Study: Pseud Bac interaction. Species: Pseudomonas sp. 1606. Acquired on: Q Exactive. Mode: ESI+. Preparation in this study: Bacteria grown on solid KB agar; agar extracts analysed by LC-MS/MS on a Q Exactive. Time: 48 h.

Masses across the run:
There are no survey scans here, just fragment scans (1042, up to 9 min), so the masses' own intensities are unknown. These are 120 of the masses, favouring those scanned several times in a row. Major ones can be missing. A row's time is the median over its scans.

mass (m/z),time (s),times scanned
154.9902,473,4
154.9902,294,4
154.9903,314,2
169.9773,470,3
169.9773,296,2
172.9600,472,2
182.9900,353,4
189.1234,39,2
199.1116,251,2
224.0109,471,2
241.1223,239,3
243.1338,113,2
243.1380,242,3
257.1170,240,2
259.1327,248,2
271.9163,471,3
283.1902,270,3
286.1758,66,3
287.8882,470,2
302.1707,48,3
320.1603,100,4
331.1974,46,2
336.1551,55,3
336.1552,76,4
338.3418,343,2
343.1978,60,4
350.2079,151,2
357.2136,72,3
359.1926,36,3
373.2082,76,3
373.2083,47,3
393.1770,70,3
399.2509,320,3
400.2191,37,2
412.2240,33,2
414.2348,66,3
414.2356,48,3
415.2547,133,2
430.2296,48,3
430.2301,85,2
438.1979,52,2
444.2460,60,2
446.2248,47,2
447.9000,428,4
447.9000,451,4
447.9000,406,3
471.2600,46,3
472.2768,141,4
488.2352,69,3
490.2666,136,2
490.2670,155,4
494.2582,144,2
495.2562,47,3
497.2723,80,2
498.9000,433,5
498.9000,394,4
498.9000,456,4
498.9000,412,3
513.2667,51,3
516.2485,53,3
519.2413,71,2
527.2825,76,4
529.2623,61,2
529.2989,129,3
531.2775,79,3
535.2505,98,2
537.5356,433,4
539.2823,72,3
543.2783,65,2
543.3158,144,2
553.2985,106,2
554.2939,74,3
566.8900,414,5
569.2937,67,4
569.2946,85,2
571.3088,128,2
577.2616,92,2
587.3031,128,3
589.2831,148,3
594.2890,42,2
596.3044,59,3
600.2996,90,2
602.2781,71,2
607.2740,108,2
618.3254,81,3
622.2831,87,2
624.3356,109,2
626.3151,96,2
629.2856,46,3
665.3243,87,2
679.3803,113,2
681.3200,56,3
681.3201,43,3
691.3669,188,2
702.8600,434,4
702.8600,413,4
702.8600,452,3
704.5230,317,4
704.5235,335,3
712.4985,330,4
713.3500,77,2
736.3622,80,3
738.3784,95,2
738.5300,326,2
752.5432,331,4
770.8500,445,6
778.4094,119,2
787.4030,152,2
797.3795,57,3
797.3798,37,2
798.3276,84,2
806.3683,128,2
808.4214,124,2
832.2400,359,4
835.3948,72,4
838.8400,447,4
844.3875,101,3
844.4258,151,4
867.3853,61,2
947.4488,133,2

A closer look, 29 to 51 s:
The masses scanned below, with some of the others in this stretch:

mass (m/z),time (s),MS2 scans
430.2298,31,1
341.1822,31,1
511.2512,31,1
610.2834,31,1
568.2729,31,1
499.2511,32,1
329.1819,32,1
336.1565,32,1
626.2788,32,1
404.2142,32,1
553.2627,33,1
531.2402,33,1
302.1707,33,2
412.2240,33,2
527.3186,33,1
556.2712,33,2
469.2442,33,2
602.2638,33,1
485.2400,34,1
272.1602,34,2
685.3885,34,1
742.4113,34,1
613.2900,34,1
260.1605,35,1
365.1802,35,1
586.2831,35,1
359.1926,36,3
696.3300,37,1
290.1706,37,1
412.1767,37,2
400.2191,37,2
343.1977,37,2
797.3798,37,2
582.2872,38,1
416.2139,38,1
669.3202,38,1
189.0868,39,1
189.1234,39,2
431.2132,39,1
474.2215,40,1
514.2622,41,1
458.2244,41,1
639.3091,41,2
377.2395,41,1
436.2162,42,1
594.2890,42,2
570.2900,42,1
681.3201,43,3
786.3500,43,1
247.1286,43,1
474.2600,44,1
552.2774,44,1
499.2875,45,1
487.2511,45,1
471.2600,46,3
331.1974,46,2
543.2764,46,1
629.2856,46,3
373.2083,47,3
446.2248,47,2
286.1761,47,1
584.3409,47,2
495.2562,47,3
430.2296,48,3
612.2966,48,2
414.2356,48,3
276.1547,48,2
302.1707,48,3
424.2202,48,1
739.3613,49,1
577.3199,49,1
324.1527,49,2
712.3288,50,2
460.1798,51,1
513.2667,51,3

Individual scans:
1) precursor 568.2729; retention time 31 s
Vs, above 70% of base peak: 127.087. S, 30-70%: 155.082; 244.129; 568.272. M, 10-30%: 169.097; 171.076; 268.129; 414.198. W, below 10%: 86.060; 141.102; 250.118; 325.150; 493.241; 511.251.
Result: C24H38N7O9+; most likely C24H37N7O9 as [M+H]+. No structure assigned. Class: Polypeptides.

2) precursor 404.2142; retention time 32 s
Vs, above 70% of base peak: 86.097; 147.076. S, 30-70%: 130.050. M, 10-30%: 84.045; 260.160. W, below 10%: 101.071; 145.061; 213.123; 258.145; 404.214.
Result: C16H30N5O7+; most likely C16H29N5O7 as [M+H]+. No structure assigned. Class: Polypeptides.
Chance of each structure for C16H29N5O7 [M+H]+:
- CC(C)CC(NC(=O)CNC(=O)C(N)CO)C(=O)NC(CCC(N)=O)C(=O)O (in silico) (16%)
- other (84%)

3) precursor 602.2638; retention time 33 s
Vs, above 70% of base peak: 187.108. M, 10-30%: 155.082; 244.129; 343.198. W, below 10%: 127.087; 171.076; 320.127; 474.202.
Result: Fragments with one fitting formula: 155.082 C7H11N2O2+, 127.087 C6H11N2O+.

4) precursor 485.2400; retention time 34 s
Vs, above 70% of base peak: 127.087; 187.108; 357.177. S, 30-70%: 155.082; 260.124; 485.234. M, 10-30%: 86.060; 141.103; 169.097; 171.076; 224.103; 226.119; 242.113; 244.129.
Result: Ranked ion formulas (unconfirmed): C25H33N4O6+ 0.68. The first would be C25H32N4O6 as [M+H]+. If C25H33N4O6+: assigned product ions: 357.177 C15H25N4O6+, 187.108 C8H15N2O3+.

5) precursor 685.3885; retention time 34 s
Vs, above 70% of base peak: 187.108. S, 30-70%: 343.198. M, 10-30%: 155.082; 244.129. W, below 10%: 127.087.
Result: Fragment formulas: 343.198 C15H27N4O5+, 187.108 C8H15N2O3+. Ion formula probably C30H53N8O10+.
Chance of each structure for C15H26N4O5 [2M+H]+:
- CC(NC(=O)C1CCCN1C(=O)CNC(=O)C(N)C(C)C)C(=O)O (in silico) (22%)
- other (78%)

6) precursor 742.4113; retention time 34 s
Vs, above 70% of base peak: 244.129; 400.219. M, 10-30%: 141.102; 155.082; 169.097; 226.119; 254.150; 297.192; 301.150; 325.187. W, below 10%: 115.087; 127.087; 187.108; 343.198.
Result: Fragments with one fitting formula: 169.097 C8H13N2O2+, 155.082 C7H11N2O2+, 141.102 C7H13N2O+, 127.087 C6H11N2O+.

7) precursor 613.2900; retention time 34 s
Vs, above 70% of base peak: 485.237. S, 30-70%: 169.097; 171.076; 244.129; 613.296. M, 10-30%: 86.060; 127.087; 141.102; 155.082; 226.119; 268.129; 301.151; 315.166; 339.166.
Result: Fragments with one fitting formula: 171.076 C7H11N2O3+, 169.097 C8H13N2O2+, 155.082 C7H11N2O2+, 141.102 C7H13N2O+, 127.087 C6H11N2O+.

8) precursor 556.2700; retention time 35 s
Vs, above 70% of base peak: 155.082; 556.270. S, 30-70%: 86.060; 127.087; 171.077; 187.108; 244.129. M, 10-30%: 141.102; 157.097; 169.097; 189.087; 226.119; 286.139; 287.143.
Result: Fragments with one fitting formula: 171.077 C7H11N2O3+, 169.097 C8H13N2O2+, 155.082 C7H11N2O2+, 127.087 C6H11N2O+, 86.060 C4H8NO+.

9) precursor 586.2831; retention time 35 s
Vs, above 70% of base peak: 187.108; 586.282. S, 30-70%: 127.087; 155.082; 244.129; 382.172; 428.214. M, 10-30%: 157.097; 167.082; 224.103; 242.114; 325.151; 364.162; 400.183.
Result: Composition C24H40N7O10+; not identified further. Another ion of the same compound would help confirm this.

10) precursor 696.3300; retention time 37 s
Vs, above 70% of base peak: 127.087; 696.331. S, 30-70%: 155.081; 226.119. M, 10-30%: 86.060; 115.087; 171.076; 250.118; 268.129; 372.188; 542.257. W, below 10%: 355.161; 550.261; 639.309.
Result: Fragments: 542.257 C22H36N7O9+, 226.119 C10H16N3O3+, 171.076 C7H11N2O3+, 155.081 C7H11N2O2+, 127.087 C6H11N2O+, 115.087 C5H11N2O+. C29H46N9O11+; most likely C29H45N9O11 as [M+H]+. No structure assigned.
Chance of each structure for C29H45N9O11 [M+H]+:
- CC(NC(=O)CNC(=O)C(CCC(N)=O)NC(=O)C1CCCN1C(=O)CNC(=O)C1CC(O)CN1C(=O)C1CCCN1C(=O)CN)C(=O)O (in silico) (21%)
- other (79%)

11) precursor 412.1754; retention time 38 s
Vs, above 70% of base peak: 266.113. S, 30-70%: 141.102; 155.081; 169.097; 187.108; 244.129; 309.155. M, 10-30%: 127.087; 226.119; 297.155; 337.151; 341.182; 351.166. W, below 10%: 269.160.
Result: Fragments with one fitting formula: 169.097 C8H13N2O2+, 155.081 C7H11N2O2+, 141.102 C7H13N2O+, 127.087 C6H11N2O+.

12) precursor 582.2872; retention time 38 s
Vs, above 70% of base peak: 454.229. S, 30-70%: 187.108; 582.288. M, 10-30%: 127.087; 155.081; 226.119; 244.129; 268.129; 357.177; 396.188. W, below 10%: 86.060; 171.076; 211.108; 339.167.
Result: C25H40N7O9+; most likely C25H39N7O9 as [M+H]+. No structure assigned. Class: Polypeptides.

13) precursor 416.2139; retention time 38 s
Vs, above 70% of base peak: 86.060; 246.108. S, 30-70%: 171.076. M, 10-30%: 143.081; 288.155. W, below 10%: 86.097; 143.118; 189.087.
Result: C17H30N5O7+; most likely C17H29N5O7 as [M+H]+. No structure assigned. Class: Carboxylic acids and derivatives.

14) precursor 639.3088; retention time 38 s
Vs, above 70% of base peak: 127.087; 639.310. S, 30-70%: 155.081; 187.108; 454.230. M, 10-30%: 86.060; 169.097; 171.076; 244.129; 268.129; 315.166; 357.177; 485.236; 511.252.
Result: C27H43N8O10+; most likely C27H42N8O10 as [M+H]+. No structure assigned. Class: Polypeptides.
Chance of each structure for C27H42N8O10 [M+H]+:
- CC(NC(=O)CNC(=O)C(C)NC(=O)C1CCCN1C(=O)CNC(=O)C1CC(O)CN1C(=O)C1CCCN1C(=O)CN)C(=O)O (in silico) (15%)
- other (85%)

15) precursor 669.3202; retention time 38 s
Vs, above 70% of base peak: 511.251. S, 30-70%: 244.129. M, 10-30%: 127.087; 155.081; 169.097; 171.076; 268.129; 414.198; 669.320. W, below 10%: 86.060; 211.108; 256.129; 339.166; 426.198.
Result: Fragments with one fitting formula: 171.076 C7H11N2O3+, 169.097 C8H13N2O2+, 155.081 C7H11N2O2+, 127.087 C6H11N2O+, 86.060 C4H8NO+. Ranked ion formulas (unconfirmed): C28H45N8O11+ 0.19.

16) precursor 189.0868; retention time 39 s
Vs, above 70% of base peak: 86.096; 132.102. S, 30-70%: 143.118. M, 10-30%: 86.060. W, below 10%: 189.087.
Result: C7H13N2O4+; most likely C7H12N2O4 as [M+H]+. No structure assigned. Much of the strong signal is not assigned to this ion.

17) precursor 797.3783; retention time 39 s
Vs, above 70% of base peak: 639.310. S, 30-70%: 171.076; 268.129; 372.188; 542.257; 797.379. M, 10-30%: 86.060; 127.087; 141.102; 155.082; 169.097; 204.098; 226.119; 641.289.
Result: Assigned ions: 639.310 C27H43N8O10+, 268.129 C12H18N3O4+, 171.076 C7H11N2O3+, 169.097 C8H13N2O2+, 155.082 C7H11N2O2+, 127.087 C6H11N2O+. C33H53N10O13+; most likely C33H52N10O13 as [M+H]+. No structure assigned.

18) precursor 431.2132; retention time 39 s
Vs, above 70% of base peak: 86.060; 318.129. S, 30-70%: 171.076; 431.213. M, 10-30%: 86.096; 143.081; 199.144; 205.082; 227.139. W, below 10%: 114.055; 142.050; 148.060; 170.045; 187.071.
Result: Assigned ions: 318.129 C12H20N3O7+, 227.139 C11H19N2O3+, 205.082 C7H13N2O5+, 171.076 C7H11N2O3+, 143.081 C6H11N2O2+, 86.060 C4H8NO+. C18H31N4O8+; most likely C18H30N4O8 as [M+H]+. No structure assigned. Class: Carboxylic acids and derivatives.
Chance of each structure for C18H30N4O8 [M+H]+:
- CCC(C)C(N)C(=O)N1CC(O)CC1C(=O)NCC(=O)NC(CCC(=O)O)C(=O)O (in silico) (15%)
- CC(C)CC(N)C(=O)N1CC(O)CC1C(=O)NCC(=O)NC(CCC(=O)O)C(=O)O (in silico) (4%)
- other (81%)

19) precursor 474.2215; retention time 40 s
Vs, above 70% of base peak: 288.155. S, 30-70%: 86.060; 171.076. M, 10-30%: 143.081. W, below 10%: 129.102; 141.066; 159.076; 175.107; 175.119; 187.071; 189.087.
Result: C19H32N5O9+; most likely C19H31N5O9 as [M+H]+. No structure assigned.
Chance of each structure for C19H31N5O9 [M+H]+:
- CC(C)C(NC(=O)CNC(=O)C1CC(O)CN1C(=O)C(CCC(=O)O)NC(=O)CN)C(=O)O (in silico) (18%)
- other (82%)

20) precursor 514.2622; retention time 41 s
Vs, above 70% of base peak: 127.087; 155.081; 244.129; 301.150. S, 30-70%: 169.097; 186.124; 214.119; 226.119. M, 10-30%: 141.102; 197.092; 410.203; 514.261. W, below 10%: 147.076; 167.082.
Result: C21H36N7O8+; most likely C21H35N7O8 as [M+H]+. No structure assigned. Class: Polypeptides.

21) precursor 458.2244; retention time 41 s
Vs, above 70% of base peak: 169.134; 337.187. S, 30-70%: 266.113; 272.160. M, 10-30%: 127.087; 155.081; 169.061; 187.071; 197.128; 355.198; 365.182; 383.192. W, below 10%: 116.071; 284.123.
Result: Fragment formulas: 272.160 C12H22N3O4+, 266.113 C12H16N3O4+, 169.134 C9H17N2O+, 155.081 C7H11N2O2+. C19H32N5O8+; most likely C19H31N5O8 as [M+H]+. No structure assigned. Class: Polypeptides.
Chance of each structure for C19H31N5O8 [M+H]+:
- CC(C)C(NC(=O)C1CCCN1C(=O)CNC(=O)C(N)CCC(=O)O)C(=O)NCC(=O)O (in silico) (18%)
- other (82%)

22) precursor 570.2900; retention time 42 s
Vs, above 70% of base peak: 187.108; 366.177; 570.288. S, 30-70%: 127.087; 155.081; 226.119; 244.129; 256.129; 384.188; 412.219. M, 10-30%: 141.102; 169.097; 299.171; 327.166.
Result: C24H40N7O9+; most likely C24H39N7O9 as [M+H]+. No structure assigned.

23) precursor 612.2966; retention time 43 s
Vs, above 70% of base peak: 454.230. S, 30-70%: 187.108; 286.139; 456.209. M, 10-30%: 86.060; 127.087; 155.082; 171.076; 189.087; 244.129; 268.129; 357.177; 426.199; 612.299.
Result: C26H42N7O10+; most likely C26H41N7O10 as [M+H]+. No structure assigned. This scan alone may not settle the call.

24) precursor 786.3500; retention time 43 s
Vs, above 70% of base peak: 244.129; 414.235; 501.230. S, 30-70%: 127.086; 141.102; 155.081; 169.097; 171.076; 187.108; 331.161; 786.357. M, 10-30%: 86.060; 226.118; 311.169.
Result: Fragments with one fitting formula: 171.076 C7H11N2O3+, 169.097 C8H13N2O2+, 155.081 C7H11N2O2+, 141.102 C7H13N2O+, 127.086 C6H11N2O+.

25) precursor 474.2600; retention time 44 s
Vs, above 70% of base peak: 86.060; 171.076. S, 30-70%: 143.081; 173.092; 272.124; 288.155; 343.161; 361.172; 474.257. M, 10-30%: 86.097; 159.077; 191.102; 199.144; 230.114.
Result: Fragments with one fitting formula: 173.092 C7H13N2O3+, 171.076 C7H11N2O3+, 159.077 C6H11N2O3+, 143.081 C6H11N2O2+, 86.060 C4H8NO+. Ranked ion formulas (unconfirmed): C25H36N3O6+ 0.72. The first would be C25H35N3O6 as [M+H]+.

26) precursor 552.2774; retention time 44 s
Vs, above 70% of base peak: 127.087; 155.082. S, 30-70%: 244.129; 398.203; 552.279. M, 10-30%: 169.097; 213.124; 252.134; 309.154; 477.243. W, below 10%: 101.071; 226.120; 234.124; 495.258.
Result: Elutes with scan 22, and the two masses fit one molecule, C24H39N7O9, as [M+H]+ there and [M+H-H2O]+ here. The ion is then C24H38N7O8+.
Chance of each structure for C24H37N7O8 [M+H]+:
- CC(NC(=O)C1CCCN1C(=O)CNC(=O)C1CCCN1C(=O)C1CCCN1C(=O)CN)C(=O)NCC(=O)O (in silico) (16%)
- other (84%)

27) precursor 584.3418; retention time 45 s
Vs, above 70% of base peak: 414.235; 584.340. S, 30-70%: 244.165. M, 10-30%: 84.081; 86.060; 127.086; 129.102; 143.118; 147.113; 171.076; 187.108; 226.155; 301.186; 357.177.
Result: Fragments with one fitting formula: 171.076 C7H11N2O3+, 147.113 C6H15N2O2+, 143.118 C7H15N2O+, 129.102 C6H13N2O+, 86.060 C4H8NO+. Ranked ion formulas (unconfirmed): C29H47N5NaO6+ 0.10.

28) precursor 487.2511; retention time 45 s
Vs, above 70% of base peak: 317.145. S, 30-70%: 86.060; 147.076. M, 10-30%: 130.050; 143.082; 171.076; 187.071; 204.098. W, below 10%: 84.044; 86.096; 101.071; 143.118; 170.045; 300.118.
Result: C20H35N6O8+; most likely C20H34N6O8 as [M+H]+. No structure assigned. Class: Carboxylic acids and derivatives. This scan alone may not settle the call.

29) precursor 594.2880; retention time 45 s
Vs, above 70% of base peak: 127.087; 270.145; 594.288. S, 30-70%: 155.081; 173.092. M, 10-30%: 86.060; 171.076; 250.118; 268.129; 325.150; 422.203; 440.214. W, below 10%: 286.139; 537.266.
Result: Fragment formulas: 440.214 C19H30N5O7+, 270.145 C12H20N3O4+, 173.092 C7H13N2O3+, 171.076 C7H11N2O3+, 155.081 C7H11N2O2+, 127.087 C6H11N2O+. Tentatively NCC(=O)N1CCCC1C(=O)N1CC(O)CC1C(=O)NCC(=O)N1CCCC1C(=O)N1CC(O)CC1C(=O)NCC=O or a related isomer (C26H39N7O9, [M+H]+).

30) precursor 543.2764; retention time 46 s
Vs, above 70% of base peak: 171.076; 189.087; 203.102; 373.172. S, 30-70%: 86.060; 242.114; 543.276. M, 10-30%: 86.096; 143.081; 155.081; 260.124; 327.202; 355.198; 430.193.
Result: Ion formula probably C23H39N6O9+. This scan alone may not settle the call.

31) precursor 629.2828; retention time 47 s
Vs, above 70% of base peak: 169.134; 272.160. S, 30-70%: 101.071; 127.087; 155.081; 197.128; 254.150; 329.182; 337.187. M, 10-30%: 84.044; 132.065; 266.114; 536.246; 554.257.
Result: Fragments with one fitting formula: 169.134 C9H17N2O+, 155.081 C7H11N2O2+, 127.087 C6H11N2O+, 101.071 C4H9N2O+, 84.044 C4H6NO+.

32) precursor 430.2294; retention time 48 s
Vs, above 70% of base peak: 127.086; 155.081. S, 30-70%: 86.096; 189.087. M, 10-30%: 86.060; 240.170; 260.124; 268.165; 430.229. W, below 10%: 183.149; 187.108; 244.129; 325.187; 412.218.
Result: Fragment formulas: 189.087 C7H13N2O4+, 155.081 C7H11N2O2+, 127.086 C6H11N2O+, 86.096 C5H12N+. C18H32N5O7+; most likely C18H31N5O7 as [M+H]+. No structure assigned. Class: Polypeptides.
Chance of each structure for C18H31N5O7 [M+H]+:
- CC(C)CC(NC(=O)C1CCCN1C(=O)CN)C(=O)NCC(=O)NC(CO)C(=O)O (7%)
- CCC(C)C(NC(=O)C1CCCN1C(=O)CN)C(=O)NCC(=O)NC(CO)C(=O)O (4%)
- other (89%)

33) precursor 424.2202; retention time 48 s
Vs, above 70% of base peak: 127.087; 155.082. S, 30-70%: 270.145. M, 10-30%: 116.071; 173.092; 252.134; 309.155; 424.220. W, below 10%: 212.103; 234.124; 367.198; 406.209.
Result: Assigned ions: 270.145 C12H20N3O4+, 155.082 C7H11N2O2+, 127.087 C6H11N2O+. Likely NCC(=O)N1CCCC1C(=O)N1CCCC1C(=O)NCC(=O)N1CCCC1C(=O)O or a close isomer (C19H29N5O6, [M+H]+). Class: Polypeptides.

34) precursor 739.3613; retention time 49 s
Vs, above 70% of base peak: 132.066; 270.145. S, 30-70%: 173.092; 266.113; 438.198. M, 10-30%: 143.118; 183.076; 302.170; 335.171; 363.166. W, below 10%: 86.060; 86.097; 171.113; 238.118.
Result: Ion formula probably C30H52N8NaO12+. Another ion of the same compound would help confirm this.

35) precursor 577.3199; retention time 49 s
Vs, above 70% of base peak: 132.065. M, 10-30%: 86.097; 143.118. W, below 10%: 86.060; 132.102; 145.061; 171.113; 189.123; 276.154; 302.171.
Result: Fragments with one fitting formula: 143.118 C7H15N2O+, 132.102 C6H14NO2+, 132.065 C5H10NO3+, 86.097 C5H12N+, 86.060 C4H8NO+. Ranked ion formulas (unconfirmed): C24H45N6O10+ 0.60. The first would be C24H44N6O10 as [M+H]+.

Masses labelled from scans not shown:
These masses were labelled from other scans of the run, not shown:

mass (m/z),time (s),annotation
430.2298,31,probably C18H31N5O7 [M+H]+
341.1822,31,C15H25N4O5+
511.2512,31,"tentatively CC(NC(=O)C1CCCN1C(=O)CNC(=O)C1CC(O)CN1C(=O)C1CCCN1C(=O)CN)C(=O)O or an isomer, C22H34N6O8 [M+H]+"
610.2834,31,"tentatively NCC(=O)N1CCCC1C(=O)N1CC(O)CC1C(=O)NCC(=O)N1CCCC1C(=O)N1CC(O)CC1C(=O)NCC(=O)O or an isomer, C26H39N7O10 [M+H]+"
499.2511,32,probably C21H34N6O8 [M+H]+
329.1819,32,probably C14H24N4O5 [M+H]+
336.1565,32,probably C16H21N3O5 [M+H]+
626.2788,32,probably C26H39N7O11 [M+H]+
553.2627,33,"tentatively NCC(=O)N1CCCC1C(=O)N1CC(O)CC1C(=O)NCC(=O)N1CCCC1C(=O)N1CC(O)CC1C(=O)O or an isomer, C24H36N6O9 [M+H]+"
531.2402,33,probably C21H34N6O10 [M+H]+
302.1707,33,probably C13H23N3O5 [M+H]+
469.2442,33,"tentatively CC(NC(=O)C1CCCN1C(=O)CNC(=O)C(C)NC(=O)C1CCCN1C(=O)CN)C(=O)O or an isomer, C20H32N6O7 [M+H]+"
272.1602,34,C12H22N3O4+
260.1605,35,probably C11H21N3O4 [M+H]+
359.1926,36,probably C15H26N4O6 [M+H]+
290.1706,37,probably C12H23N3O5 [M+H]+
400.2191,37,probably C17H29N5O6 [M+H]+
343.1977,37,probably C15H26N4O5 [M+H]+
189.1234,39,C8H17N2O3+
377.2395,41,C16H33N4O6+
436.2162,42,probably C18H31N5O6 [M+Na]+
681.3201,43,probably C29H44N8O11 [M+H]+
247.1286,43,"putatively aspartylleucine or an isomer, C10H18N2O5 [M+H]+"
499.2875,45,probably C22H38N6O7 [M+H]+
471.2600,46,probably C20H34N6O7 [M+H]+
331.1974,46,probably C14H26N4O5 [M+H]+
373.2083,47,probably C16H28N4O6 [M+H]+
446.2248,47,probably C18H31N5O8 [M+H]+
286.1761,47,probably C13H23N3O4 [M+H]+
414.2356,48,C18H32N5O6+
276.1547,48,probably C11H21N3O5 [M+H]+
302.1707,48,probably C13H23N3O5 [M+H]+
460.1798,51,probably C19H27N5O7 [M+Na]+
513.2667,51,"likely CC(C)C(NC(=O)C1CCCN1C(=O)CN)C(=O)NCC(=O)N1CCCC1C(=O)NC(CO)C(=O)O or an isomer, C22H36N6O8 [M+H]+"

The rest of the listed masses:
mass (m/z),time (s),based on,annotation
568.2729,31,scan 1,probably C24H37N7O9 [M+H]+
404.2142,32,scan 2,probably C16H29N5O7 [M+H]+
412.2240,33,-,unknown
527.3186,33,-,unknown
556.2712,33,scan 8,unknown
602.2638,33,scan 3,unknown
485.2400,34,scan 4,unknown
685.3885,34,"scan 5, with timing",probably [2M+H]+ of the molecule that gives 343.1977 (C15H26N4O5)
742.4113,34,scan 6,unknown
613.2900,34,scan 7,unknown
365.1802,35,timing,probably [M+Na]+ of the molecule that gives 343.1977 (C15H26N4O5)
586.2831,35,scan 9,probably C24H40N7O10+
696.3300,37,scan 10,probably C29H45N9O11 [M+H]+
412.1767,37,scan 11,unknown
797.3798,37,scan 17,probably C33H52N10O13 [M+H]+
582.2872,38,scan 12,probably C25H39N7O9 [M+H]+
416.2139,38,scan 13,probably C17H29N5O7 [M+H]+
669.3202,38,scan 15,unknown
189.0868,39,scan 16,probably C7H12N2O4 [M+H]+ (the spectrum may be mixed)
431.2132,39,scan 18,probably C18H30N4O8 [M+H]+
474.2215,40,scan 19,probably C19H31N5O9 [M+H]+
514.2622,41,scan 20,probably C21H35N7O8 [M+H]+
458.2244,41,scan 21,probably C19H31N5O8 [M+H]+
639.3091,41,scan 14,probably C27H42N8O10 [M+H]+
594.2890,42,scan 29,"tentatively NCC(=O)N1CCCC1C(=O)N1CC(O)CC1C(=O)NCC(=O)N1CCCC1C(=O)N1CC(O)CC1C(=O)NCC=O or an isomer, C26H39N7O9 [M+H]+"
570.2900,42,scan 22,probably C24H39N7O9 [M+H]+
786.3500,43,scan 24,unknown
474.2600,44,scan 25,unknown
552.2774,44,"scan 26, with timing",probably [M+H-H2O]+ of the molecule that gives 570.2900 (C24H39N7O9)
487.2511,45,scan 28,probably C20H34N6O8 [M+H]+
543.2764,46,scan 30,tentatively C23H39N6O9+
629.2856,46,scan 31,unknown
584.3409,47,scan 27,unknown
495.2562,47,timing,probably [M+H-H2O]+ of the molecule that gives 513.2667 (C22H36N6O8)
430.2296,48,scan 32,probably C18H31N5O7 [M+H]+
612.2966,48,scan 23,probably C26H41N7O10 [M+H]+
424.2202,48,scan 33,"likely NCC(=O)N1CCCC1C(=O)N1CCCC1C(=O)NCC(=O)N1CCCC1C(=O)O or an isomer, C19H29N5O6 [M+H]+"
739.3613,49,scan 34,tentatively C30H52N8NaO12+
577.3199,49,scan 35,unknown
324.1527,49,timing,probably [M+Na]+ of the molecule that gives 302.1707 (C13H23N3O5)
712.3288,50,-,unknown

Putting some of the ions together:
- At 37 s, 3 masses probably come from one molecule, C15H26N4O5: 343.1977 [M+H]+, 365.1802 [M+Na]+ and 685.3885 [2M+H]+.
- At 42 s, 2 masses probably come from one molecule, C24H39N7O9: 570.2900 [M+H]+ and 552.2774 [M+H-H2O]+.
- At 48 s, 2 masses probably come from one molecule, C13H23N3O5: 302.1707 [M+H]+ and 324.1527 [M+Na]+.
- At 51 s, 2 masses probably come from one molecule, likely CC(C)C(NC(=O)C1CCCN1C(=O)CN)C(=O)NCC(=O)N1CCCC1C(=O)NC(CO)C(=O)O or an isomer (C22H36N6O8): 513.2667 [M+H]+ and 495.2562 [M+H-H2O]+.